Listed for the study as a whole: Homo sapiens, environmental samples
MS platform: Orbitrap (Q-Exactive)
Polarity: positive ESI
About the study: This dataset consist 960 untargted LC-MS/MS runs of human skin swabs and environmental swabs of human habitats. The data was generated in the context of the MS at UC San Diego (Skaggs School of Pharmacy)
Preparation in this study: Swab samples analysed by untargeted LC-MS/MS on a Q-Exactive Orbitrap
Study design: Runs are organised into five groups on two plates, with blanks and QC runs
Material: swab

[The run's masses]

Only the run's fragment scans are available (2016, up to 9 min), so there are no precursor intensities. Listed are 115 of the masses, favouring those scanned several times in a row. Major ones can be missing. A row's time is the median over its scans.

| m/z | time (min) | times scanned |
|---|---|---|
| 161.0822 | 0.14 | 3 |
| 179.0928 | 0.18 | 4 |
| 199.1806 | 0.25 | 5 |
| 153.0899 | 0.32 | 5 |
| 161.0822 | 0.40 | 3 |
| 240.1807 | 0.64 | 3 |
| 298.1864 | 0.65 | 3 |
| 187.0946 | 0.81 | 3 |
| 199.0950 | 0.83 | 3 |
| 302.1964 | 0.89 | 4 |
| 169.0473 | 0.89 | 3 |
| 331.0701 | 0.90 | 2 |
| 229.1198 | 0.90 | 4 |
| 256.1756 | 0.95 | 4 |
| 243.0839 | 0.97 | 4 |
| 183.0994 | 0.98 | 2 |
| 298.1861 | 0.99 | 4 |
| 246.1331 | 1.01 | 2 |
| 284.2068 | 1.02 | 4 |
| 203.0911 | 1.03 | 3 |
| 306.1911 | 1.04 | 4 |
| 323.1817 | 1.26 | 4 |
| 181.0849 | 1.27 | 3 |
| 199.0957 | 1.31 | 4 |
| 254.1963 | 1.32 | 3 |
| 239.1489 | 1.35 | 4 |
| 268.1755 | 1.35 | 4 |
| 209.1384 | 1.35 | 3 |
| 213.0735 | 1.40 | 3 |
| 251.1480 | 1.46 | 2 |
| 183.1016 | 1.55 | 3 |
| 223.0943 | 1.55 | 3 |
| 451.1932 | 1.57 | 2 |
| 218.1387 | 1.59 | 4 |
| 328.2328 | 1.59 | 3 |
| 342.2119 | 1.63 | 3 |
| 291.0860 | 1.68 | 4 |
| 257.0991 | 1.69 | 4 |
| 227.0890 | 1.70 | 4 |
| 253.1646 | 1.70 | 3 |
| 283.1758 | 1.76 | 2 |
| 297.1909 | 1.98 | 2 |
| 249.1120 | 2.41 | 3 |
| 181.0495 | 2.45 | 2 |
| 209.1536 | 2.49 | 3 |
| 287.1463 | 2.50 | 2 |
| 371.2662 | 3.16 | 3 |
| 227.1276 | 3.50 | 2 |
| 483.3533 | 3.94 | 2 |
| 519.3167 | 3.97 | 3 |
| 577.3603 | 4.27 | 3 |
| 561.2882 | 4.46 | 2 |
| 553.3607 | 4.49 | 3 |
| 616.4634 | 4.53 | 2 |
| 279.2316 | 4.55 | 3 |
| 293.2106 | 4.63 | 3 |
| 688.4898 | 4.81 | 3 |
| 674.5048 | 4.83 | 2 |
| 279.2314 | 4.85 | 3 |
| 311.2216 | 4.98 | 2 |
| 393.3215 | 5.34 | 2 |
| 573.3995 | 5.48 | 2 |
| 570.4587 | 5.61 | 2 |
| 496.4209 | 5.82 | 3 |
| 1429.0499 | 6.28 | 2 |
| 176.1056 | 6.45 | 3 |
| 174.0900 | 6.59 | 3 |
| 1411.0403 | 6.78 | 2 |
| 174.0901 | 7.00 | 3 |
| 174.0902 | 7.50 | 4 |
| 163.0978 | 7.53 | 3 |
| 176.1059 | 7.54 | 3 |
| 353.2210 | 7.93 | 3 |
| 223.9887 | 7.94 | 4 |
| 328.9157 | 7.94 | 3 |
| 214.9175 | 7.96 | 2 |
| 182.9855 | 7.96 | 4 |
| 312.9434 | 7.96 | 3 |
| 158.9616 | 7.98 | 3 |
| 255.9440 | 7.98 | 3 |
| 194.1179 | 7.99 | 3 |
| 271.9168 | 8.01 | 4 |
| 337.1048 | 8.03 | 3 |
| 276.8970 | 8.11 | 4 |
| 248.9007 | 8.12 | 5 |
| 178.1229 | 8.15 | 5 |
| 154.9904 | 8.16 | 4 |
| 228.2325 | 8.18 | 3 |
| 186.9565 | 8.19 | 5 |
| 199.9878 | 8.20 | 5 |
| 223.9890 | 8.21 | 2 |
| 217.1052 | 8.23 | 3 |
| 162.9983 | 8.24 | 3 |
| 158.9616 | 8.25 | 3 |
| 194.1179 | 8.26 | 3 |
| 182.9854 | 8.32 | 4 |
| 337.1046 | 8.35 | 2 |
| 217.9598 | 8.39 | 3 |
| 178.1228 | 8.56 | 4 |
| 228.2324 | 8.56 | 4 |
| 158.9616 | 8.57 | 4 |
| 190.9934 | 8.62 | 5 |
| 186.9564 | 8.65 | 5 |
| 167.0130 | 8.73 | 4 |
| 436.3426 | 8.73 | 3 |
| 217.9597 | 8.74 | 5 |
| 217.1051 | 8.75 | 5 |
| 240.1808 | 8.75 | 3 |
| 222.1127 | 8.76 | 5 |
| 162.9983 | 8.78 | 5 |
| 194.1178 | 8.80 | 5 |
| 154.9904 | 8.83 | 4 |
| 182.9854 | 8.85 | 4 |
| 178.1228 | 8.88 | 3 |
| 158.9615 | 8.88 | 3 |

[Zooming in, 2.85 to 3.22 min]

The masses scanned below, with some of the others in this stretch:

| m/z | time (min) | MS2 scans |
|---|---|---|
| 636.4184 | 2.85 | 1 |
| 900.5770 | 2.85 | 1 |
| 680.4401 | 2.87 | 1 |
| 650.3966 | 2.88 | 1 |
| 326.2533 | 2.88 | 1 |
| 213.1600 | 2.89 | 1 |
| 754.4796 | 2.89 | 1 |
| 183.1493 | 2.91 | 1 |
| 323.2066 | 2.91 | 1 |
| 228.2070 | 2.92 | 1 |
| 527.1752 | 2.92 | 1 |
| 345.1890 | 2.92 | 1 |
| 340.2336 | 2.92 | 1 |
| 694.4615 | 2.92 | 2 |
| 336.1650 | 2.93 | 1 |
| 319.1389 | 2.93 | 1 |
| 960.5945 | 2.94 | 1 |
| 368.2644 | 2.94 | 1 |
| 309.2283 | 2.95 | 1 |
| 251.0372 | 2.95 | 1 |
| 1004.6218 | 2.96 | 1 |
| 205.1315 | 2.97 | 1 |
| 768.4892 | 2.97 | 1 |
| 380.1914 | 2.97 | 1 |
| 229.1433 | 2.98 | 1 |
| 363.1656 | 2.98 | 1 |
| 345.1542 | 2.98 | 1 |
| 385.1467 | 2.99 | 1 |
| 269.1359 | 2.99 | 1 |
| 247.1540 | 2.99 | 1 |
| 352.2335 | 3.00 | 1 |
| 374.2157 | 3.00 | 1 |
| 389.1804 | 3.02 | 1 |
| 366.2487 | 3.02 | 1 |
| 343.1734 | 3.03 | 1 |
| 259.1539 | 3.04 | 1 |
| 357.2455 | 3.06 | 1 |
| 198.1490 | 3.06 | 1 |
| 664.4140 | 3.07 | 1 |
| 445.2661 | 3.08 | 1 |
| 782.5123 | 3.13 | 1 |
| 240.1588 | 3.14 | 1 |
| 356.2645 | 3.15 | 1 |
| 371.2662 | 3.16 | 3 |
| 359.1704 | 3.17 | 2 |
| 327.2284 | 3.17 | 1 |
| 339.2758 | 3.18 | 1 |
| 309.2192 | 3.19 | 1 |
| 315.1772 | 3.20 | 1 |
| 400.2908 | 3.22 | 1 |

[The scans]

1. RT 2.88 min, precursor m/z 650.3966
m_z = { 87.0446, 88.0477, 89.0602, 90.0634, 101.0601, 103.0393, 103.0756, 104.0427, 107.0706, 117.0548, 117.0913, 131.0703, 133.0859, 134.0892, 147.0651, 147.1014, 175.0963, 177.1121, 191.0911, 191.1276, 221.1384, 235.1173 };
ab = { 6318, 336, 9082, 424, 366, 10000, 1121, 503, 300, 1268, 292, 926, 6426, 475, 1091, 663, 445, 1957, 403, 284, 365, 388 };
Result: Ion C28H60NO15+, likely [M+NH4]+ of C28H56O15; structure open.
Possible structures for C28H56O15 [M+NH4]+ (probability): CCOC(=O)COCCOCCOCCOCCOCCOCCOCCOCCOCCOCCOCCOCCO (in silico): 0.06; COC(=O)CCOCCOCCOCCOCCOCCOCCOCCOCCOCCOCCOCCOCCO: 0.04; none of these: 0.90
Annotated peaks: 87.0446 C4H7O2+; 89.0602 C4H9O2+; 103.0393 C4H7O3+; 103.0756 C5H11O2+; 117.0548 C5H9O3+; 147.0651 C6H11O4+; 147.1014 C7H15O3+; 175.0963 C8H15O4+; 191.0911 C8H15O5+

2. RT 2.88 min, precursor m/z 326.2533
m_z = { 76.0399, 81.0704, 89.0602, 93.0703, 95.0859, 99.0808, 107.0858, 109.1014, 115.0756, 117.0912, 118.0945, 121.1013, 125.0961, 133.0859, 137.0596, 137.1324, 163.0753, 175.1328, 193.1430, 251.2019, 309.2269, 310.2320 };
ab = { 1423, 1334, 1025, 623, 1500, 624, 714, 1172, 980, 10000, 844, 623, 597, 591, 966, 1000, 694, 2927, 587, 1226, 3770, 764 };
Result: Ion C15H36NO6+, likely [M+NH4]+ of C15H32O6; structure open.
Possible structures for C15H32O6 [M+NH4]+ (probability): OCCCOCCCOCCCOCCCOCCCO: 0.24; PPG (5), CC(O)COC(C)COC(C)COC(C)COC(C)CO: 0.07; none of these: 0.69
Annotated peaks: 81.0704 C6H9+; 89.0602 C4H9O2+; 93.0703 C7H9+; 95.0859 C7H11+; 99.0808 C6H11O+; 107.0858 C8H11+; 109.1014 C8H13+; 115.0756 C6H11O2+; 117.0912 C6H13O2+; 121.1013 C9H13+; 125.0961 C8H13O+; 137.0596 C8H9O2+; 137.1324 C10H17+; 175.1328 C9H19O3+; 193.1430 C9H21O4+ (loss of C6H15NO2); 309.2269 C15H33O6+ (loss of NH3)

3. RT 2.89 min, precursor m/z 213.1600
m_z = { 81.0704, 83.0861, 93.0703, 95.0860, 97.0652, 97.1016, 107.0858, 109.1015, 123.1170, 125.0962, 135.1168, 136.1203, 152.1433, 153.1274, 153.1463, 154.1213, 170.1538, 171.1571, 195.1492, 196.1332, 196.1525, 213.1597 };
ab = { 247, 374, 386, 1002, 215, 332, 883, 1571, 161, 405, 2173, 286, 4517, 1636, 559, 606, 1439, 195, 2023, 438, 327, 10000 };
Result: Ion C11H21N2O2+, likely [M+H]+ of C11H20N2O2; structure open.
Possible structures for C11H20N2O2 [M+H]+ (probability): 4-methyl-5-(6-oxoheptyl)imidazolidin-2-one, CC(=O)CCCCCC1NC(=O)NC1C: 0.26; none of these: 0.74
Annotated peaks: 81.0704 C6H9+ (loss of C5H12N2O2); 83.0861 C6H11+ (loss of C5H10N2O2); 93.0703 C7H9+ (loss of C4H12N2O2); 95.0860 C7H11+ (loss of C4H10N2O2); 97.0652 C6H9O+ (loss of C5H12N2O); 97.1016 C7H13+ (loss of C4H8N2O2); 107.0858 C8H11+ (loss of C3H10N2O2); 109.1015 C8H13+ (loss of C3H8N2O2); 125.0962 C8H13O+ (loss of C3H8N2O); 135.1168 C10H15+ (loss of CH6N2O2); 152.1433 C10H18N+ (loss of CH3NO2); 153.1274 C10H17O+ (loss of CH4N2O); 170.1538 C10H20NO+ (loss of HNCO); 195.1492 C11H19N2O+ (loss of H2O); 196.1332 C11H18NO2+ (loss of NH3); 213.1597 C11H21N2O2+ precursor

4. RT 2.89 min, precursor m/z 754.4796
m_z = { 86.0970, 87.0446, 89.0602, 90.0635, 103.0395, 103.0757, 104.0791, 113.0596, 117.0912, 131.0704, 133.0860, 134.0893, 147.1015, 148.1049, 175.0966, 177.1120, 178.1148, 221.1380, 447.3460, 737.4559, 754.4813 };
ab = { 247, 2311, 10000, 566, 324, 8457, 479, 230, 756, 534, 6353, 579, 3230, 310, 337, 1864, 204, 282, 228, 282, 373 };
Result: Ion C33H72NO17+, likely [M+NH4]+ of C33H68O17; structure open.
Possible structures for C33H68O17 [M+NH4]+ (probability): COCCOCCOCCOCCOCCOCCOCCOCCOCCOCCOCCOCCOCCOCCOCCOCCO: 0.48; none of these: 0.52
Annotated peaks: 87.0446 C4H7O2+; 89.0602 C4H9O2+; 103.0757 C5H11O2+; 117.0912 C6H13O2+; 147.1015 C7H15O3+; 754.4813 C33H72NO17+ precursor

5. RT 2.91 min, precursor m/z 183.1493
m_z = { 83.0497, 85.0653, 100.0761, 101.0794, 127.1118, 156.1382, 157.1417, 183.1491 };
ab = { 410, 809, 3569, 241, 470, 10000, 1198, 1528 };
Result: Composition C10H19N2O+; not identified further.
Annotated peaks: 83.0497 C5H7O+ (loss of C5H12N2); 85.0653 C5H9O+ (loss of C5H10N2); 100.0761 C5H10NO+ (loss of C5H9N); 127.1118 C8H15O+ (loss of C2H4N2); 156.1382 C9H18NO+ (loss of HCN); 183.1491 C10H19N2O+ precursor

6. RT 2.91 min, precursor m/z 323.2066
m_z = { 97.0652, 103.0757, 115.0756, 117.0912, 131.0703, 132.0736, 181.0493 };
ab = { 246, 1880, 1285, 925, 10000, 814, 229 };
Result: Composition C15H31O7+; not identified further. This ion alone may not settle the call.
Annotated peaks: 103.0757 C5H11O2+; 115.0756 C6H11O2+; 117.0912 C6H13O2+

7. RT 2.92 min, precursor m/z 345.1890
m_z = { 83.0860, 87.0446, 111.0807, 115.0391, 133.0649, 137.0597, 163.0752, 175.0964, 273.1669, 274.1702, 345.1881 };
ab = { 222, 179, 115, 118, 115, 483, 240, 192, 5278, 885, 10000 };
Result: Ion C15H30NaO7+, likely [M+Na]+ of C15H30O7; structure open. This ion alone may not settle the call.
Annotated peaks: 83.0860 C6H11+; 137.0597 C8H9O2+; 163.0752 C10H11O2+; 273.1669 C12H26NaO5+ (loss of C3H4O2); 345.1881 C15H30NaO7+ precursor

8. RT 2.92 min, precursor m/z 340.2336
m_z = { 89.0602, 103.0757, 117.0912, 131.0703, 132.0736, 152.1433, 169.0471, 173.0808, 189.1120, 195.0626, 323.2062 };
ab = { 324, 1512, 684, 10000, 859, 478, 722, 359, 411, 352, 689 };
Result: Elutes with scan 7, and the two masses fit one molecule, C15H30O7, as [M+Na]+ there and [M+NH4]+ here. That would make the ion C15H34NO7+.
Possible structures for C15H30O7 [M+NH4]+ (probability): CC(O)COC(C)COC(C)COC(C)COC(C)C(=O)O (in silico): 0.16; none of these: 0.84
Annotated peaks: 103.0757 C5H11O2+; 117.0912 C6H13O2+; 152.1433 C10H18N+; 323.2062 C15H31O7+ (loss of NH3)

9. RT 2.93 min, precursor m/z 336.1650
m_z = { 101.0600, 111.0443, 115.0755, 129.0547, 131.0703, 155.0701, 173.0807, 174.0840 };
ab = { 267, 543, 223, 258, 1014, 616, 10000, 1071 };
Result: Ion C14H26NO8+, likely [M+NH4]+ of C14H22O8; structure open.
Possible structures for C14H22O8 [M+NH4]+ (probability): 6-[2-(5-carboxypentanoyloxy)ethoxy]-6-oxohexanoic acid, O=C(O)CCCCC(=O)OCCOC(=O)CCCCC(=O)O: 0.13; CC(OC(=O)CCCCC(=O)O)OC(=O)CCCCC(=O)O (in silico): 0.03; none of these: 0.84
Annotated peaks: 111.0443 C6H7O2+; 155.0701 C8H11O3+ (loss of C6H15NO5); 173.0807 C8H13O4+ (loss of C6H13NO4)

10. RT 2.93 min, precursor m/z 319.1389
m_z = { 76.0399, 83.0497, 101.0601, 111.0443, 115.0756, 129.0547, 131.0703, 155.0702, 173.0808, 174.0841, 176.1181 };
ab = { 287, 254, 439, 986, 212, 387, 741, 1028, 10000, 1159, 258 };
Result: Elutes with scan 9, and the two masses fit one molecule, C14H22O8, as [M+NH4]+ there and [M+H]+ here. The ion is then C14H23O8+.
Annotated peaks: 101.0601 C5H9O2+; 111.0443 C6H7O2+; 155.0702 C8H11O3+ (loss of C6H12O5); 173.0808 C8H13O4+ (loss of C6H10O4)

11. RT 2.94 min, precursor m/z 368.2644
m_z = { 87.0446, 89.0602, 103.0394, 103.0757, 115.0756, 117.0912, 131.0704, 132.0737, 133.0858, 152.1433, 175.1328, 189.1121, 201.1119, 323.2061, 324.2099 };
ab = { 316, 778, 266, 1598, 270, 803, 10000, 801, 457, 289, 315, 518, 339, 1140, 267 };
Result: Best ion formula, uncertain: C17H38NO7+.
Annotated peaks: 89.0602 C4H9O2+; 103.0757 C5H11O2+; 117.0912 C6H13O2+; 189.1121 C9H17O4+; 323.2061 C15H31O7+ (loss of C2H7N)

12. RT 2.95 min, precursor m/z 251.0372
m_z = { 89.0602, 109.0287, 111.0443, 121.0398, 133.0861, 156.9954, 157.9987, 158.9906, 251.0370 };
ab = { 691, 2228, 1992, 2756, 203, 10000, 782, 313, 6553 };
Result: [M+H]+ of Bisphenol S (C12H10O4S); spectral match. O=S(=O)(c1ccc(O)cc1)c1ccc(O)cc1.
Annotated peaks: 109.0287 C6H5O2+ (loss of C6H6O2S); 111.0443 C6H7O2+ (loss of C6H4O2S); 156.9954 C6H5O3S+ (piece *S(=O)(=O)c1ccc(O)cc1); 251.0370 C12H11O4S+ precursor

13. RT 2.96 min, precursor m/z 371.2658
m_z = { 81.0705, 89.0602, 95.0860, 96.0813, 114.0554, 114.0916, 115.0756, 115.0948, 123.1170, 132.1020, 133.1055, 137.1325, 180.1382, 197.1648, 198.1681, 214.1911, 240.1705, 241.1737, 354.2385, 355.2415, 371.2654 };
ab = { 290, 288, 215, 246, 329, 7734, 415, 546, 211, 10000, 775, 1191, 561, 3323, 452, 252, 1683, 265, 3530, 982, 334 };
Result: Ion C18H35N4O4+, likely [M+H]+ of C18H34N4O4; structure open.
Annotated peaks: 114.0916 C6H12NO+; 115.0756 C6H11O2+; 132.1020 C6H14NO2+; 137.1325 C10H17+; 180.1382 C11H18NO+ (loss of C7H17N3O3); 197.1648 C11H21N2O+ (loss of C7H14N2O3); 240.1705 C12H22N3O2+ (loss of C6H13NO2); 354.2385 C18H32N3O4+ (loss of NH3); 371.2654 C18H35N4O4+ precursor

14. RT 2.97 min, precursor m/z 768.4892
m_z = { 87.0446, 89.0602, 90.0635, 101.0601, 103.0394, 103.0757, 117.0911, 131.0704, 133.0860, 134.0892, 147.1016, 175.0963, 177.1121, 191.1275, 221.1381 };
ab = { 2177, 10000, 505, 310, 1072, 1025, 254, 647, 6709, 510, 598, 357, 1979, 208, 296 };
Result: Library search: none. Formula: undetermined. Fragments with one fitting formula: 103.0757 C5H11O2+, 103.0394 C4H7O3+, 89.0602 C4H9O2+, 87.0446 C4H7O2+. Possible markers: 89.0602 (polyethylene glycol unit).

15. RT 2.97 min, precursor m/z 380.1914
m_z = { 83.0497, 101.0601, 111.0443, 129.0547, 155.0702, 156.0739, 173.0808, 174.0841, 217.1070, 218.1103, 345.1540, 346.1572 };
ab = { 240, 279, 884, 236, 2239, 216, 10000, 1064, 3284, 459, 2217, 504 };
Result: [M+NH4]+ of C16H26O9, probably O=C(O)CCCCC(=O)OCCOCCOC(=O)CCCCC(=O)O.
Possible structures for C16H26O9 [M+NH4]+ (probability): O=C(O)CCCCC(=O)OCCOCCOC(=O)CCCCC(=O)O: 0.78; none of these: 0.22
Annotated peaks: 111.0443 C6H7O2+; 155.0702 C8H11O3+; 173.0808 C8H13O4+ (piece *CCOC(=O)CCCCC(=O)O); 217.1070 C10H17O5+ (piece *CCOCCOC(=O)CCCCC(=O)O); 345.1540 C16H25O8+ (loss of H2O + NH3)

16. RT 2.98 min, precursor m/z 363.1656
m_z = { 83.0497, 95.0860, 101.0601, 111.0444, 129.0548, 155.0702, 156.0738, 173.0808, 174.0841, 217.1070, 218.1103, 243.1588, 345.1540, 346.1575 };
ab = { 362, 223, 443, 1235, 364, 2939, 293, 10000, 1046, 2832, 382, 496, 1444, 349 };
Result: Elutes with scan 15, and together they fit one molecule, C16H26O9, as [M+NH4]+ there and [M+H]+ here. Tentatively O=C(O)CCCCC(=O)OCCOCCOC(=O)CCCCC(=O)O (C16H26O9, [M+H]+).
Possible structures for C16H26O9 [M+H]+ (probability): O=C(O)CCCCC(=O)OCCOCCOC(=O)CCCCC(=O)O: 0.56; none of these: 0.44
Annotated peaks: 101.0601 C5H9O2+; 111.0444 C6H7O2+; 155.0702 C8H11O3+; 173.0808 C8H13O4+ (loss of C8H14O5); 217.1070 C10H17O5+ (loss of C6H10O4); 243.1588 C13H23O4+ (loss of C3H4O5); 345.1540 C16H25O8+ (loss of H2O)

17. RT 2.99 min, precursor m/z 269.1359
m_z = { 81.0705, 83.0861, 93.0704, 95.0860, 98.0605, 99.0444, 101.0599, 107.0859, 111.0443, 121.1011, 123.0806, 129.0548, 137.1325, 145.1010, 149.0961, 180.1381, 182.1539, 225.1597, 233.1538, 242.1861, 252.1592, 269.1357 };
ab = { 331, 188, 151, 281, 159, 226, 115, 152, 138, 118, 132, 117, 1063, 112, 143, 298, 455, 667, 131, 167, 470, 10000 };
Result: Ion C12H22NaO5+, likely [M+Na]+ of C12H22O5; structure open. This ion alone may not settle the call.
Annotated peaks: 81.0705 C6H9+ (loss of C6H13NaO5); 83.0861 C6H11+ (loss of C6H11NaO5); 93.0704 C7H9+; 95.0860 C7H11+ (loss of C5H11NaO5); 99.0444 C5H7O2+ (loss of C7H15NaO3); 101.0599 C5H9O2+ (loss of C7H13NaO3); 107.0859 C8H11+; 111.0443 C6H7O2+; 121.1011 C9H13+; 123.0806 C8H11O+; 129.0548 C6H9O3+ (loss of C6H13NaO2); 137.1325 C10H17+ (loss of C2H5NaO5); 145.1010 C11H13+; 149.0961 C10H13O+; 269.1357 C12H22NaO5+ precursor

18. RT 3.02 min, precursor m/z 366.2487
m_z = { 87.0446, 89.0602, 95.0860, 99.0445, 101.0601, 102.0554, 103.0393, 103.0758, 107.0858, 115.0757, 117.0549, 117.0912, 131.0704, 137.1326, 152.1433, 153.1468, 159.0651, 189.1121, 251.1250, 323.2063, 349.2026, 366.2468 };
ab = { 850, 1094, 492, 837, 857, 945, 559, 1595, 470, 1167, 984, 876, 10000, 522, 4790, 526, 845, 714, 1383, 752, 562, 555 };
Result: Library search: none. Candidate ion formulas, none certain: C17H36NO7+ 0.69. Under C17H36NO7+: assigned product ions: 323.2063 C15H31O7+, 189.1121 C9H17O4+, 159.0651 C7H11O4+, 152.1433 C10H18N+, 137.1326 C10H17+, 117.0912 C6H13O2+, 117.0549 C5H9O3+, 115.0757 C6H11O2+, 107.0858 C8H11+, 103.0758 C5H11O2+, 103.0393 C4H7O3+, 101.0601 C5H9O2+, 99.0445 C5H7O2+, 95.0860 C7H11+, 89.0602 C4H9O2+, 87.0446 C4H7O2+.

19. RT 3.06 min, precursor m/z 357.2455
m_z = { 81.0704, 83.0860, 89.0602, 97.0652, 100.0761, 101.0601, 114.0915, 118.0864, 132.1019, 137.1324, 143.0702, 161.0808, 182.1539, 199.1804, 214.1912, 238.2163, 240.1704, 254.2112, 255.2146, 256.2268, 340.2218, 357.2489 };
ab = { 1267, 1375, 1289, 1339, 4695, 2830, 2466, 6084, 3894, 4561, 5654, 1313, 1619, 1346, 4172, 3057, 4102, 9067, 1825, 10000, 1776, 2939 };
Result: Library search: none. Formula: undetermined. Fragments with one fitting formula: 137.1324 C10H17+, 118.0864 C5H12NO2+, 114.0915 C6H12NO+, 101.0601 C5H9O2+, 100.0761 C5H10NO+, 97.0652 C6H9O+, 89.0602 C4H9O2+, 83.0860 C6H11+, 81.0704 C6H9+.

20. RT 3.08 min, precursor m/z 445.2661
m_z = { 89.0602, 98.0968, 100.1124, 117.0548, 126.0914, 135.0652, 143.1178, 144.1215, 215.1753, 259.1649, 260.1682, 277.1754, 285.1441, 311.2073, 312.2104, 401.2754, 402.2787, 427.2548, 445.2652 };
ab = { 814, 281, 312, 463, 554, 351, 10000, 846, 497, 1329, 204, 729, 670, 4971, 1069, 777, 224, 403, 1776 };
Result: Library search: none. Candidate ion formulas, none certain: C20H37N4O7+ 0.43. Fragments with one fitting formula: 89.0602 C4H9O2+.

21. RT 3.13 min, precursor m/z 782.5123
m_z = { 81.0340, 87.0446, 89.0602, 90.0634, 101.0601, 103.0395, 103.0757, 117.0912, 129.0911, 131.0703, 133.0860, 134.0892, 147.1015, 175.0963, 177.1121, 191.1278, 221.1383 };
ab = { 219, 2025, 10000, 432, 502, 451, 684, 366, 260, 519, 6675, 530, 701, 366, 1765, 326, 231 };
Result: Best ion formula, uncertain: C35H76NO17+.
Annotated peaks: 87.0446 C4H7O2+; 89.0602 C4H9O2+; 101.0601 C5H9O2+; 103.0395 C4H7O3+; 103.0757 C5H11O2+; 147.1015 C7H15O3+

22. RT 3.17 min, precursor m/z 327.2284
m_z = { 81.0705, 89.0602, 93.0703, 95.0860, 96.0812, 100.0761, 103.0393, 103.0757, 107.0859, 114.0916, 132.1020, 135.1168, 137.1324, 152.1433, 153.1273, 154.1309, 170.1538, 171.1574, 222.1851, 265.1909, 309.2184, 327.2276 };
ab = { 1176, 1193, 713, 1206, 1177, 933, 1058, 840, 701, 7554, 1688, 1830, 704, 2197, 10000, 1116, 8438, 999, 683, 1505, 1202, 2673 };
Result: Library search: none. Candidate ion formulas, none certain: C17H31N2O4+ 0.87. If right, neutral C17H30N2O4, [M+H]+. Under C17H31N2O4+: assigned product ions: 309.2184 C17H29N2O3+, 265.1909 C15H25N2O2+, 222.1851 C14H24NO+, 170.1538 C10H20NO+, 153.1273 C10H17O+, 152.1433 C10H18N+, 137.1324 C10H17+, 135.1168 C10H15+, 132.1020 C6H14NO2+, 114.0916 C6H12NO+, 107.0859 C8H11+, 103.0757 C5H11O2+, 103.0393 C4H7O3+, 100.0761 C5H10NO+, 96.0812 C6H10N+, 95.0860 C7H11+, 93.0703 C7H9+, 81.0705 C6H9+. Mass differences fit H2O to 309.2184.

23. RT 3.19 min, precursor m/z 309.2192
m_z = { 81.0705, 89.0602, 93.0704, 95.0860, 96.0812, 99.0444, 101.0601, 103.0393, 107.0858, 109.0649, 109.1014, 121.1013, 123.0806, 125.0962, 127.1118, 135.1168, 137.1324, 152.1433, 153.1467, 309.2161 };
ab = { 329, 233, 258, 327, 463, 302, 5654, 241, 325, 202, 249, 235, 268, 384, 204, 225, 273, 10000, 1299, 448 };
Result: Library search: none. Formula: undetermined. Fragments with one fitting formula: 101.0601 C5H9O2+.

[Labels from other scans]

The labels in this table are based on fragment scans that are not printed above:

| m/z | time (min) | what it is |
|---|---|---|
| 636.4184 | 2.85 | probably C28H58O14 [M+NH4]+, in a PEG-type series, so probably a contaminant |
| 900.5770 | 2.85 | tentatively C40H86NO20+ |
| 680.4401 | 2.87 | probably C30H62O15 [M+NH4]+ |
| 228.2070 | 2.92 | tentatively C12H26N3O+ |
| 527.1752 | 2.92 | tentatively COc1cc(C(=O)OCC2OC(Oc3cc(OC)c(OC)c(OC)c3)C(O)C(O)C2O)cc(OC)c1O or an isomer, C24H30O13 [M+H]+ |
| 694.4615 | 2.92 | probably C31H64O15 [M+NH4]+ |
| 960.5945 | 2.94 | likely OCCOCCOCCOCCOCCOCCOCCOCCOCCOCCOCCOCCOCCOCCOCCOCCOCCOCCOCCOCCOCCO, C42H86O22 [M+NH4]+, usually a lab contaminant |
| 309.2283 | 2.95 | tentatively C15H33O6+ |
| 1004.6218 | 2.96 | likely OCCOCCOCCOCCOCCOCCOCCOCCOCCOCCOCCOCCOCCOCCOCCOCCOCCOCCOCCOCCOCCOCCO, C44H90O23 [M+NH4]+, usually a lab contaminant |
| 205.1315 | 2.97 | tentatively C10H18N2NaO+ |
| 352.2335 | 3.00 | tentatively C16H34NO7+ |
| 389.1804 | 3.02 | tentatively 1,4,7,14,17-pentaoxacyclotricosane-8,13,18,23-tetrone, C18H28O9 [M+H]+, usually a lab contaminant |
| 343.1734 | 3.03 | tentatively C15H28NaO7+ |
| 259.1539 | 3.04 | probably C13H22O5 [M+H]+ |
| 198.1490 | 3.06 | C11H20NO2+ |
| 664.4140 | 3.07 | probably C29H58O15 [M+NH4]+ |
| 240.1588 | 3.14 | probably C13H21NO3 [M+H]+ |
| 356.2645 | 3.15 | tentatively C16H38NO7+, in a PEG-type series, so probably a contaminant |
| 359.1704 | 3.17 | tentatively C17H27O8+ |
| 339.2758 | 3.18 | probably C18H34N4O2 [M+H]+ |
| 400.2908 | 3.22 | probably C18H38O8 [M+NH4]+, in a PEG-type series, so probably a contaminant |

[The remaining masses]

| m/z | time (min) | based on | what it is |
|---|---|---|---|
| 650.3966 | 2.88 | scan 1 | probably C28H56O15 [M+NH4]+, in a PEG-type series, so probably a contaminant |
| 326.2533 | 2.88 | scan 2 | probably C15H32O6 [M+NH4]+ |
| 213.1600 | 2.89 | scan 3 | probably C11H20N2O2 [M+H]+ |
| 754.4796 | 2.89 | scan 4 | probably C33H68O17 [M+NH4]+, in a PEG-type series, so probably a contaminant |
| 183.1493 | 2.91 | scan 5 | C10H19N2O+ |
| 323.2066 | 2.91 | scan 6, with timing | probably [M+H]+ of the molecule that gives 340.2336 (C15H30O7) |
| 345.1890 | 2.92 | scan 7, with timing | probably [M+Na]+ of the molecule that gives 340.2336 (C15H30O7) |
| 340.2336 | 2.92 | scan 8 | probably C15H30O7 [M+NH4]+ |
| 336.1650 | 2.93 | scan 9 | probably C14H22O8 [M+NH4]+ |
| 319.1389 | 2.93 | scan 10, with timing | probably [M+H]+ of the molecule that gives 336.1650 (C14H22O8) |
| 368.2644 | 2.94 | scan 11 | tentatively C17H38NO7+ |
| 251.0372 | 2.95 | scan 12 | putatively Bisphenol S, C12H10O4S [M+H]+, usually a lab contaminant |
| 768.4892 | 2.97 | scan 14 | unknown |
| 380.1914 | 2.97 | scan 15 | likely O=C(O)CCCCC(=O)OCCOCCOC(=O)CCCCC(=O)O, C16H26O9 [M+NH4]+, usually a lab contaminant |
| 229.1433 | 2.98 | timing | probably [M+H-H2O]+ of the molecule that gives 269.1359 (C12H22O5) |
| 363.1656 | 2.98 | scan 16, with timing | probably [M+H]+ of the molecule that gives 380.1914 (likely O=C(O)CCCCC(=O)OCCOCCOC(=O)CCCCC(=O)O), usually a lab contaminant |
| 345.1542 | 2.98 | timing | probably [M+H-H2O]+ of the molecule that gives 380.1914 (likely O=C(O)CCCCC(=O)OCCOCCOC(=O)CCCCC(=O)O), usually a lab contaminant |
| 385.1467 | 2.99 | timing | probably [M+Na]+ of the molecule that gives 380.1914 (likely O=C(O)CCCCC(=O)OCCOCCOC(=O)CCCCC(=O)O), usually a lab contaminant |
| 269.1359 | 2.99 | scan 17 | probably C12H22O5 [M+Na]+ |
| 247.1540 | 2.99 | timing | probably [M+H]+ of the molecule that gives 269.1359 (C12H22O5) |
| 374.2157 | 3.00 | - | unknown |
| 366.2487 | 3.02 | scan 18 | unknown |
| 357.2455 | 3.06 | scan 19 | unknown |
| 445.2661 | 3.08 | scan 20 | unknown |
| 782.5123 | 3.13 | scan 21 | tentatively C35H76NO17+ |
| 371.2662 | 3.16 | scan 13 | probably C18H34N4O4 [M+H]+ |
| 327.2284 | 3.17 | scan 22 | unknown |
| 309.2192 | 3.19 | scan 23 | unknown |
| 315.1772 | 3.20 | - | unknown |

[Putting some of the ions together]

- At 2.92 min, 3 masses probably come from one molecule, C15H30O7: 340.2336 [M+NH4]+, 323.2066 [M+H]+ and 345.1890 [M+Na]+.
- At 2.93 min, 2 masses probably come from one molecule, C14H22O8: 336.1650 [M+NH4]+ and 319.1389 [M+H]+.
- At 2.97 min, 4 masses probably come from one molecule, likely O=C(O)CCCCC(=O)OCCOCCOC(=O)CCCCC(=O)O (C16H26O9), usually a lab contaminant: 380.1914 [M+NH4]+, 363.1656 [M+H]+, 385.1467 [M+Na]+ and 345.1542 [M+H-H2O]+.
- At 2.99 min, 3 masses probably come from one molecule, C12H22O5: 269.1359 [M+Na]+, 247.1540 [M+H]+ and 229.1433 [M+H-H2O]+.